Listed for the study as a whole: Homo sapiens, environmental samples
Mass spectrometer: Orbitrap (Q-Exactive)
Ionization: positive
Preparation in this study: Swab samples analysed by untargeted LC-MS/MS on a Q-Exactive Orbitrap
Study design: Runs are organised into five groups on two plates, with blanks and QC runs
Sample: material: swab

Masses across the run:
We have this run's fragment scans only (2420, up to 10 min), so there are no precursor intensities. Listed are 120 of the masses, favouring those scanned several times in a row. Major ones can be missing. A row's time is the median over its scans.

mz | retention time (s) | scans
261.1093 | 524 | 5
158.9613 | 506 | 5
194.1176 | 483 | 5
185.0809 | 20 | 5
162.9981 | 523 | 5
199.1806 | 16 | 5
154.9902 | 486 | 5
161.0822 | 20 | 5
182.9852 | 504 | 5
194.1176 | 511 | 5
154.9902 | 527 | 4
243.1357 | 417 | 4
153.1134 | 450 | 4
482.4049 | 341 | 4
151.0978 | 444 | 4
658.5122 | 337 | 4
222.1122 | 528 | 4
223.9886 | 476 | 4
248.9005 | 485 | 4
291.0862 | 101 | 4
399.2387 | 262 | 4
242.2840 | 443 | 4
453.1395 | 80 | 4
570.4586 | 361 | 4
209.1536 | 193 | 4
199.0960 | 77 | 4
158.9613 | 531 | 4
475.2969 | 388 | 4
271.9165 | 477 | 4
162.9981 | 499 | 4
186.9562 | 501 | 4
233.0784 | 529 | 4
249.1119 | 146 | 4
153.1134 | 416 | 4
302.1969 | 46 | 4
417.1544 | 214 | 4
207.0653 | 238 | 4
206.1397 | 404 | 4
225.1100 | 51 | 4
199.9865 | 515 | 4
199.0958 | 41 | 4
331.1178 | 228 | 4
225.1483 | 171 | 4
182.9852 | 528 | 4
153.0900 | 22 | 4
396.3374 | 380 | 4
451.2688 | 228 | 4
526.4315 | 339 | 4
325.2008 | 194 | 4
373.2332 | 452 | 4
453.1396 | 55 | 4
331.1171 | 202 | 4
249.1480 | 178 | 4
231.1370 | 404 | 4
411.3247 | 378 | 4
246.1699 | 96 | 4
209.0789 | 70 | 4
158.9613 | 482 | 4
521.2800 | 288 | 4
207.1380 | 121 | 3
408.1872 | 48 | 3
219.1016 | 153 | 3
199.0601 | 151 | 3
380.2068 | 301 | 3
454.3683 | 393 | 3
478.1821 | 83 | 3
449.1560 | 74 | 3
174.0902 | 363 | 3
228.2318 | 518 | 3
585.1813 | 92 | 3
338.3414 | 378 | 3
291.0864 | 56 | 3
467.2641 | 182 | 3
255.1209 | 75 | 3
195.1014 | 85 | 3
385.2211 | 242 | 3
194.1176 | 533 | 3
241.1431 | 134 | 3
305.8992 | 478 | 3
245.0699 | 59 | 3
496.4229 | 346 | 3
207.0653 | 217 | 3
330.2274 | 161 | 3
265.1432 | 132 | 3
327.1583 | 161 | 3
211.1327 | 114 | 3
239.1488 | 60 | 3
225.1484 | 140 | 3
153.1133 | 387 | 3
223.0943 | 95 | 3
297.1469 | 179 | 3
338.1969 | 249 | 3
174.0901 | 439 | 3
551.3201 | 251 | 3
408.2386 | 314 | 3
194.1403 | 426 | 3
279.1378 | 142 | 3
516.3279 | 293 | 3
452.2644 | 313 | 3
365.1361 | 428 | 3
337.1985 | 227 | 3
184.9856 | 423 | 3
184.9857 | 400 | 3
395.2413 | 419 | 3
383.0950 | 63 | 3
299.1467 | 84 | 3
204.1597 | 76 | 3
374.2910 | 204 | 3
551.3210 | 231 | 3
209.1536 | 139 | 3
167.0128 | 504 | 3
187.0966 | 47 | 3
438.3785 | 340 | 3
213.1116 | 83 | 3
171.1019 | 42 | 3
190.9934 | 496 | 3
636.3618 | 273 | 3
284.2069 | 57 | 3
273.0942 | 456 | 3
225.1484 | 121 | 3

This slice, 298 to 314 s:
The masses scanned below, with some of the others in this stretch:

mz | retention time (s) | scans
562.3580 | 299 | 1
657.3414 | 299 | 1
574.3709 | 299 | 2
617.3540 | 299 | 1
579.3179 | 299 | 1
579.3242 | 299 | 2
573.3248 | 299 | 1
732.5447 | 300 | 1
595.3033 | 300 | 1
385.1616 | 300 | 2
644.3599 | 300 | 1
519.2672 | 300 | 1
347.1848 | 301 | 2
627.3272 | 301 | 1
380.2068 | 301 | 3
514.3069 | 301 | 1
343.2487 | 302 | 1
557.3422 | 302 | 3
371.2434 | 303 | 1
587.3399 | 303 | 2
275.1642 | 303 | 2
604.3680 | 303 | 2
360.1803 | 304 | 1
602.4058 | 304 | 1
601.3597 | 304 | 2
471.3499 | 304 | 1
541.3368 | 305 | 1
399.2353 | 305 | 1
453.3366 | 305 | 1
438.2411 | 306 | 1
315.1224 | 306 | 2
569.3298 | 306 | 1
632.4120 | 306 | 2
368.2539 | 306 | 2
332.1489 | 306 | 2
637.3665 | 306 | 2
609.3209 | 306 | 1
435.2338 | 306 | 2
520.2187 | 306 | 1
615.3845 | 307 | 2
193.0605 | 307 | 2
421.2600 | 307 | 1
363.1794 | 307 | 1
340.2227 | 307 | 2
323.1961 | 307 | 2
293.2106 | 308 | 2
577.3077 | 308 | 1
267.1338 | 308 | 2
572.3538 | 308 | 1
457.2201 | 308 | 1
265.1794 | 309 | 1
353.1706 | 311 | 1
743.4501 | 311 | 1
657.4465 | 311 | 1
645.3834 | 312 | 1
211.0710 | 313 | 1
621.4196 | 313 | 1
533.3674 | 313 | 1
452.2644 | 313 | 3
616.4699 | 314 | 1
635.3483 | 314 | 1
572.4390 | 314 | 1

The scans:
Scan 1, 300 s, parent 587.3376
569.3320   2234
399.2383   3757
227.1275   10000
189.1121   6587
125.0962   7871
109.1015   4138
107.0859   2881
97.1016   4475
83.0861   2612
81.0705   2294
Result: By mass alone: 109.1015 C8H13+, 107.0859 C8H11+, 97.1016 C7H13+, 83.0861 C6H11+, 81.0705 C6H9+.

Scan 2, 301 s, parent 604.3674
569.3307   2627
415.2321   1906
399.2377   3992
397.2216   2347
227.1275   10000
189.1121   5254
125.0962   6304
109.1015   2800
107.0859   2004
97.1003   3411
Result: Best ion formula, uncertain: C30H54NO11+.
Peak assignments:
569.3307: C30H49O10+ (H2O + NH3 lost)
415.2321: C21H35O8+
399.2377: C21H35O7+
397.2216: C21H33O7+
227.1275: C12H19O4+
189.1121: C9H17O4+
109.1015: C8H13+
107.0859: C8H11+
97.1003: C7H13+

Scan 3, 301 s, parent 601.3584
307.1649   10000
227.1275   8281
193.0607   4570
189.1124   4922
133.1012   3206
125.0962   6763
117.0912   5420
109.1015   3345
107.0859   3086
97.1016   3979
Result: Composition C31H53O11+; not identified further. This ion alone may not settle the call. (p = 0.94).
Peak assignments:
227.1275: C12H19O4+
189.1124: C9H17O4+
117.0912: C6H13O2+
109.1015: C8H13+
107.0859: C8H11+
97.1016: C7H13+

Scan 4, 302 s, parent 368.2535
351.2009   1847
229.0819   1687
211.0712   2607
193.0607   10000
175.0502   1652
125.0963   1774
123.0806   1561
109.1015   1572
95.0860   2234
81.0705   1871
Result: By mass alone: 109.1015 C8H13+, 95.0860 C7H11+, 81.0705 C6H9+.

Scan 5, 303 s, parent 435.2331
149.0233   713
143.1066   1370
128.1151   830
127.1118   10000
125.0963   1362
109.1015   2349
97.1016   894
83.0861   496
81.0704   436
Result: Ranked ion formulas (unconfirmed): C31H31O2+, score 0.14. By mass alone: 143.1066 C8H15O2+, 127.1118 C8H15O+, 109.1015 C8H13+, 97.1016 C7H13+.

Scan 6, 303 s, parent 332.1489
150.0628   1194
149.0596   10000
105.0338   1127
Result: Best structure, with high confidence: Diethylene glycol dibenzoate, O=C(OCCOCCOC(=O)c1ccccc1)c1ccccc1 (C18H18O5, [M+NH4]+). (p = 0.97). Class: Benzene and substituted derivatives.
Peak assignments:
149.0596: C9H9O2+ (piece *CCOC(=O)c1ccccc1)
105.0338: C7H5O+ benzoyl
Candidates for C18H18O5 [M+NH4]+, with the chance of each:
Diethylene glycol dibenzoate, O=C(OCCOCCOC(=O)c1ccccc1)c1ccccc1 (97%)
something else (3%)

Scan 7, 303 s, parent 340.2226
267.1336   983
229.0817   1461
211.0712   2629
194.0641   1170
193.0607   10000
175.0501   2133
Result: Ion C17H30N3O4+, likely [M+NH4]+ of C17H26N2O4; structure open. Some main peaks are unassigned, so the spectrum may be mixed.

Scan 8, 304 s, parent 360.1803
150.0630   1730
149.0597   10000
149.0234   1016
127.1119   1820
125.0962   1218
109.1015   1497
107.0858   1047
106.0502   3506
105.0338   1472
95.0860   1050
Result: Best ion formula, uncertain: C20H26NO5+. A better scan would help confirm this. (p = 0.75).
Peak assignments:
149.0597: C9H9O2+
149.0234: C8H5O3+
127.1119: C8H15O+
109.1015: C8H13+
107.0858: C8H11+
105.0338: C7H5O+
95.0860: C7H11+

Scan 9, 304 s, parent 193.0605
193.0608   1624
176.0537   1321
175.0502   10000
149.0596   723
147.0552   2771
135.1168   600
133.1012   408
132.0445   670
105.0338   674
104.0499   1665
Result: Composition C9H9N2O3+; not identified further. (p = 1.00).
Peak assignments:
193.0608: precursor
175.0502: C9H7N2O2+ (H2O lost)
147.0552: C8H7N2O+ (CH2O2 lost)
132.0445: C8H6NO+ (CH3NO2 lost)
105.0338: C7H5O+ (C2H4N2O2 lost)
104.0499: C7H6N+ (C2H3NO3 lost)

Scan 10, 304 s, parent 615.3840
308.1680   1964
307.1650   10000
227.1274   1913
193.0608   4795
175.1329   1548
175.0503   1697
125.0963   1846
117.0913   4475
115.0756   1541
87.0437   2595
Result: By mass alone: 117.0913 C6H13O2+, 115.0756 C6H11O2+, 87.0437 C4H7O2+.

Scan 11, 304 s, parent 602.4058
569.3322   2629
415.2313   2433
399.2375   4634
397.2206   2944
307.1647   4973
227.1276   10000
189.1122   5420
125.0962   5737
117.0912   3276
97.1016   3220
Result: By mass alone: 117.0912 C6H13O2+, 97.1016 C7H13+.

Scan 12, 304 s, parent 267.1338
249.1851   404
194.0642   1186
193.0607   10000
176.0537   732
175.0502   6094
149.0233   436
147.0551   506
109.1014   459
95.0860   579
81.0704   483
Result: Ion C13H19N2O4+, likely [M+H]+ of C13H18N2O4; structure open. (p = 0.98).
Peak assignments:
193.0607: C9H9N2O3+ (C4H10O lost)
149.0233: C8H5O3+
147.0551: C8H7N2O+
109.1014: C8H13+
95.0860: C7H11+
81.0704: C6H9+
Candidates for C13H18N2O4 [M+H]+, with the chance of each:
N,N-bis(ethoxycarbonyl)-4-methyl-1,3-phenylenediamine, CCOC(=O)Nc1ccc(C)c(NC(=O)OCC)c1 (12%)
something else (88%)

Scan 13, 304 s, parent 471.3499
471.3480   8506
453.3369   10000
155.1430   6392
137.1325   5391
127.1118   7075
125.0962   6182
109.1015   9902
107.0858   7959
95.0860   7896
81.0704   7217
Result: Ion C30H47O4+, likely [M+H]+ of C30H46O4; structure open. (p = 0.89).
Peak assignments:
471.3480: precursor
453.3369: C30H45O3+ (H2O lost)
155.1430: C10H19O+
137.1325: C10H17+
127.1118: C8H15O+
109.1015: C8H13+
107.0858: C8H11+
95.0860: C7H11+
81.0704: C6H9+

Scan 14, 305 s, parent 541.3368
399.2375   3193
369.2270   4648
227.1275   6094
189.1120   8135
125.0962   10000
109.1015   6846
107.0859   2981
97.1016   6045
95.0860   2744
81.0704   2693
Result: Ranked ion formulas (unconfirmed): C29H49O9+, score 0.89. Assuming C29H49O9+: fragment formulas: 399.2375 C21H35O7+, 369.2270 C20H33O6+, 227.1275 C12H19O4+, 189.1120 C9H17O4+, 109.1015 C8H13+, 107.0859 C8H11+, 97.1016 C7H13+, 95.0860 C7H11+, 81.0704 C6H9+.

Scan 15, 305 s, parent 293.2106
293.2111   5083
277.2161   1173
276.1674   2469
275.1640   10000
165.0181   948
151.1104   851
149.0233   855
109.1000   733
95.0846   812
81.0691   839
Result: Composition C18H29O3+; not identified further. A better scan would help confirm this. Some main peaks are unassigned, so the spectrum may be mixed.

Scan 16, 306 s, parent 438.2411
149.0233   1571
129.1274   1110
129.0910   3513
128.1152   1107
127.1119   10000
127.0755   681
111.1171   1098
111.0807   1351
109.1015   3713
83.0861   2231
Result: By mass alone: 129.1274 C8H17O+, 129.0910 C7H13O2+, 127.1119 C8H15O+, 127.0755 C7H11O2+, 111.1171 C8H15+, 111.0807 C7H11O+, 109.1015 C8H13+, 83.0861 C6H11+.

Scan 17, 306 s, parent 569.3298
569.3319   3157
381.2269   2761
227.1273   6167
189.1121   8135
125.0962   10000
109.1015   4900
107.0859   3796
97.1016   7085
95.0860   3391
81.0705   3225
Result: Ranked ion formulas (unconfirmed): C30H49O10+, score 0.60; C28H50NaO10+, score 0.11. Top candidate: [M+H]+ of C30H48O10. Assuming C30H49O10+: assigned ions: 381.2269 C21H33O6+, 227.1273 C12H19O4+, 189.1121 C9H17O4+, 109.1015 C8H13+, 107.0859 C8H11+, 97.1016 C7H13+, 95.0860 C7H11+, 81.0705 C6H9+.

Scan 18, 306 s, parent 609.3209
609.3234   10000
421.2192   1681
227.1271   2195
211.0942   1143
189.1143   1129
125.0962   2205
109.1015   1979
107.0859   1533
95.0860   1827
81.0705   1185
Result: Best ion formula, uncertain: C30H50NaO11+.
Peak assignments:
609.3234: precursor
421.2192: C21H34NaO7+
227.1271: C12H19O4+
211.0942: C9H16NaO4+
109.1015: C8H13+
107.0859: C8H11+
95.0860: C7H11+
81.0705: C6H9+

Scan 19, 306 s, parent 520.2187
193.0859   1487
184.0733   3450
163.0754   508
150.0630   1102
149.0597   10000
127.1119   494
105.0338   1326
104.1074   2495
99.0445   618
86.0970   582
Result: Ranked ion formulas (unconfirmed): C26H34NO10+, score 0.60. Assuming C26H34NO10+: peaks explained: 193.0859 C11H13O3+, 163.0754 C10H11O2+, 149.0597 C9H9O2+, 127.1119 C8H15O+, 105.0338 C7H5O+, 99.0445 C5H7O2+.

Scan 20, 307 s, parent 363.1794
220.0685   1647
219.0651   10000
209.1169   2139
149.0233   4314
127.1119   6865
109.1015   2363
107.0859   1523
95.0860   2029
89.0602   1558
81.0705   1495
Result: Best ion formula, uncertain: C20H27O6+. (p = 0.59).
Peak assignments:
219.0651: C12H11O4+
209.1169: C12H17O3+
149.0233: C8H5O3+
127.1119: C8H15O+
109.1015: C8H13+
107.0859: C8H11+
95.0860: C7H11+
89.0602: C4H9O2+
81.0705: C6H9+

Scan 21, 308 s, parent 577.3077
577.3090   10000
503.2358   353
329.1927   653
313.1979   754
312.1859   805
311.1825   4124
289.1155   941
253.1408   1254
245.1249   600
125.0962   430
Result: No annotation.

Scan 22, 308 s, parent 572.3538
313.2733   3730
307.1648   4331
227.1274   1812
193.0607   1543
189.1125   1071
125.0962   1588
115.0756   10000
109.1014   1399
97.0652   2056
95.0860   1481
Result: Ranked ion formulas (unconfirmed): C28H50N3O9+, score 0.53. Top candidate: [M+H]+ of C28H49N3O9. Assuming C28H50N3O9+: fragment formulas: 313.2733 C19H37O3+, 307.1648 C16H23N2O4+, 227.1274 C12H19O4+, 193.0607 C9H9N2O3+, 189.1125 C9H17O4+, 115.0756 C6H11O2+, 109.1014 C8H13+, 97.0652 C6H9O+, 95.0860 C7H11+.

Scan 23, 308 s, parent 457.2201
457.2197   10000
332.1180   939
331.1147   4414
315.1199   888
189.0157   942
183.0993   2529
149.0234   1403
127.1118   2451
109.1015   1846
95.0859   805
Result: Ion C24H34NaO7+, likely [M+Na]+ of C24H34O7; structure open. (p = 0.78).
Peak assignments:
457.2197: precursor
331.1147: C16H20NaO6+
315.1199: C16H20NaO5+
189.0157: C8H6NaO4+
183.0993: C8H16NaO3+
149.0234: C8H5O3+
127.1118: C8H15O+
109.1015: C8H13+
95.0859: C7H11+

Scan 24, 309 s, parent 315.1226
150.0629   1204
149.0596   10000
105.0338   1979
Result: Likely Diethylene glycol dibenzoate, O=C(OCCOCCOC(=O)c1ccccc1)c1ccccc1 or a close isomer (C18H18O5, [M+H]+). (p = 0.89).
Peak assignments:
149.0596: C9H9O2+
105.0338: C7H5O+
Candidates for C18H18O5 [M+H]+, with the chance of each:
Diethylene glycol dibenzoate, O=C(OCCOCCOC(=O)c1ccccc1)c1ccccc1 (42%)
something else (58%)

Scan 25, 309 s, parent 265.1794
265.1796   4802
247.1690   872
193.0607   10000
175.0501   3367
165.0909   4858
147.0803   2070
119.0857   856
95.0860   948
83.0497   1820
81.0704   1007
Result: Composition C16H25O3+; not identified further.

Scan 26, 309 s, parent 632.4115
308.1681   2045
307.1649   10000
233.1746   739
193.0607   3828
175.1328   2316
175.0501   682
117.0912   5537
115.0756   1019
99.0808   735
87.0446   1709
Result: By mass alone: 117.0912 C6H13O2+, 115.0756 C6H11O2+, 99.0808 C6H11O+, 87.0446 C4H7O2+.

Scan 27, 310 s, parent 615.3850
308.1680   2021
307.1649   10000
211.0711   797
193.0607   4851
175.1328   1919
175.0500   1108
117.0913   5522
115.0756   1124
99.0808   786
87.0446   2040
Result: By mass alone: 117.0913 C6H13O2+, 115.0756 C6H11O2+, 99.0808 C6H11O+, 87.0446 C4H7O2+.

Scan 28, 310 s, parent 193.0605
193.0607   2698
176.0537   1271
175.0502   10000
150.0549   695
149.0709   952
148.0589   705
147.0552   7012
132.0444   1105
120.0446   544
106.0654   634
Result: Composition C9H9N2O3+; not identified further. (p = 1.00).
Peak assignments:
193.0607: precursor
175.0502: C9H7N2O2+ (H2O lost)
150.0549: C8H8NO2+ (HNCO lost)
149.0709: C8H9N2O+ (CO2 lost)
147.0552: C8H7N2O+ (CH2O2 lost)
132.0444: C8H6NO+ (CH3NO2 lost)
120.0446: C7H6NO+ (C2H3NO2 lost)
106.0654: C7H8N+ (C2HNO3 lost)

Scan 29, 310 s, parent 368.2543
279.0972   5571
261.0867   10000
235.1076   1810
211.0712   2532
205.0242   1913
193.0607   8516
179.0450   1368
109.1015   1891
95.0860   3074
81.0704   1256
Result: Best ion formula, uncertain: C22H35NNaO2+. This ion alone may not settle the call.

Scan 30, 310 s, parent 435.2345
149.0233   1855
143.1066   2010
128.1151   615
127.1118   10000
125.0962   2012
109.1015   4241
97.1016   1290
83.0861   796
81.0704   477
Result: Ranked ion formulas (unconfirmed): C19H35N2O9+, score 0.26. By mass alone: 143.1066 C8H15O2+, 127.1118 C8H15O+, 109.1015 C8H13+, 97.1016 C7H13+, 83.0861 C6H11+.

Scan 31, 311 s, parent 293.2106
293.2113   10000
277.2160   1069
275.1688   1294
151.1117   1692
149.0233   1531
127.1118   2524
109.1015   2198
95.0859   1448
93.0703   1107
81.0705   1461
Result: Composition C18H29O3+; not identified further. (p = 1.00).
Peak assignments:
293.2113: precursor
151.1117: C10H15O+
127.1118: C8H15O+
109.1015: C8H13+
95.0859: C7H11+
93.0703: C7H9+
81.0705: C6H9+

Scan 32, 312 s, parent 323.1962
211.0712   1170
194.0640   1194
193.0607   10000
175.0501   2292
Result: Elutes with scan 7, and the two masses fit one molecule, C17H26N2O4, as [M+NH4]+ there and [M+H]+ here. The ion is then C17H27N2O4+.
Peak assignments:
211.0712: C9H11N2O4+
193.0607: C9H9N2O3+
175.0501: C9H7N2O2+
Candidates for C17H26N2O4 [M+H]+, with the chance of each:
butyl N-[3-(butoxycarbonylamino)-4-methylphenyl]carbamate, CCCCOC(=O)Nc1ccc(C)c(NC(=O)OCCCC)c1 (6%)
Cc1ccc(NC(=O)OCC(C)C)cc1NC(=O)OCC(C)C (5%)
something else (89%)

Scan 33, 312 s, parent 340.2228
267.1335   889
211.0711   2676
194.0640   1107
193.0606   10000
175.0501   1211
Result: Ion C17H30N3O4+, likely [M+NH4]+ of C17H26N2O4; structure open. Some main peaks are unassigned, so the spectrum may be mixed.

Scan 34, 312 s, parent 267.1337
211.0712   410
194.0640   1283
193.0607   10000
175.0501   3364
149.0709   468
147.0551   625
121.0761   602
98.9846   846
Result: Ion C13H19N2O4+, likely [M+H]+ of C13H18N2O4; structure open. (p = 0.98).
Peak assignments:
211.0712: C9H11N2O4+ (C4H8 lost)
193.0607: C9H9N2O3+ (C4H10O lost)
149.0709: C8H9N2O+
147.0551: C8H7N2O+
121.0761: C7H9N2+
Candidates for C13H18N2O4 [M+H]+, with the chance of each:
N,N-bis(ethoxycarbonyl)-4-methyl-1,3-phenylenediamine, CCOC(=O)Nc1ccc(C)c(NC(=O)OCC)c1 (12%)
something else (88%)

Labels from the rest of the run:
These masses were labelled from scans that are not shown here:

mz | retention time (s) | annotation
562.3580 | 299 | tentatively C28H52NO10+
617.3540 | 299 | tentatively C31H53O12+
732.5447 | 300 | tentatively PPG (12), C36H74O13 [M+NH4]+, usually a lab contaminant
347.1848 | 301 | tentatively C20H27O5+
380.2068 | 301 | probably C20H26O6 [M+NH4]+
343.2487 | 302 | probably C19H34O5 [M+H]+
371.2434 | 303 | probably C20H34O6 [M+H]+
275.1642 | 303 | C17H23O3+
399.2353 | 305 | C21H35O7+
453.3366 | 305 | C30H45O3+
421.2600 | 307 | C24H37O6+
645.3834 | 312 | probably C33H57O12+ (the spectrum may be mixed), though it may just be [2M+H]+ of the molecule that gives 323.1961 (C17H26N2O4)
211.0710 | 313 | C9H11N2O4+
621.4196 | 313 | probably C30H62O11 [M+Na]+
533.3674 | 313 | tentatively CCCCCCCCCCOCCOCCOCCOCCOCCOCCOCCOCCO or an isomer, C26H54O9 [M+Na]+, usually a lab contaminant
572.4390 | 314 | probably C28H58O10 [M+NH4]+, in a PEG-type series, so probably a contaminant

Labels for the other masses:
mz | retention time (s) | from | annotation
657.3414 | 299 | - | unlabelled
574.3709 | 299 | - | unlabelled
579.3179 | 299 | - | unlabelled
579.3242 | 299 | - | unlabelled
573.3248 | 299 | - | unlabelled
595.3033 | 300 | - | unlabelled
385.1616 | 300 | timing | probably [M+Na]+ of the molecule that gives 380.2068 (C20H26O6)
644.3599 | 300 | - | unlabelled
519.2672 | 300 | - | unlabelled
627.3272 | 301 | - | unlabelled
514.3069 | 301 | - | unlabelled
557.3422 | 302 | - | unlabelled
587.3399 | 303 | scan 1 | unlabelled
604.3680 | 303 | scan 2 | tentatively C30H54NO11+
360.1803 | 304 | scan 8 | tentatively C20H26NO5+
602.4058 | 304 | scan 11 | unlabelled
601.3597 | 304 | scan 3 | probably C31H53O11+
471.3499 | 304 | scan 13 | probably C30H46O4 [M+H]+
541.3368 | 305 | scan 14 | unlabelled
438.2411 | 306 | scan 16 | unlabelled
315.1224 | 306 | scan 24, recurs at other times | likely Diethylene glycol dibenzoate or an isomer, C18H18O5 [M+H]+, usually a lab contaminant (perhaps background, or a peak's tail)
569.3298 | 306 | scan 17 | unlabelled
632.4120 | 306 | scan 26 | unlabelled
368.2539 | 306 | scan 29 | tentatively C22H35NNaO2+
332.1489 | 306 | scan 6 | Diethylene glycol dibenzoate, C18H18O5 [M+NH4]+, usually a lab contaminant
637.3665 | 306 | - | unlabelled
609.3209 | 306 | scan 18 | tentatively C30H50NaO11+
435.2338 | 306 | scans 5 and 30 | unlabelled
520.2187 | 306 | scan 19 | unlabelled
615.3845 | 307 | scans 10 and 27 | unlabelled
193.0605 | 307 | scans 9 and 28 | C9H9N2O3+
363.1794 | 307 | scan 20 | tentatively C20H27O6+
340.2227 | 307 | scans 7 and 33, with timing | probably [M+NH4]+ of the molecule that gives 323.1961 (C17H26N2O4)
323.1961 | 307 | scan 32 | probably C17H26N2O4 [M+H]+
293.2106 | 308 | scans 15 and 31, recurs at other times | probably C18H29O3+ (the spectrum may be mixed) (perhaps background, or a peak's tail)
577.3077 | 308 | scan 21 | unlabelled
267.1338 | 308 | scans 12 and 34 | probably C13H18N2O4 [M+H]+
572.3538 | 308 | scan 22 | unlabelled
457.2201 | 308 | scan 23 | probably C24H34O7 [M+Na]+
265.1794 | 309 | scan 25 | probably C16H25O3+
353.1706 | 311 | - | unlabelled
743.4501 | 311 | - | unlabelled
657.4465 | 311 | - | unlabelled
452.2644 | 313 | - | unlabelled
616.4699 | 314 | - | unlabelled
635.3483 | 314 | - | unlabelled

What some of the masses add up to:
- At 301 s, 2 masses probably come from one molecule, C20H26O6: 380.2068 [M+NH4]+ and 385.1616 [M+Na]+.
- At 307 s, 2 masses probably come from one molecule, C17H26N2O4: 323.1961 [M+H]+ and 340.2227 [M+NH4]+.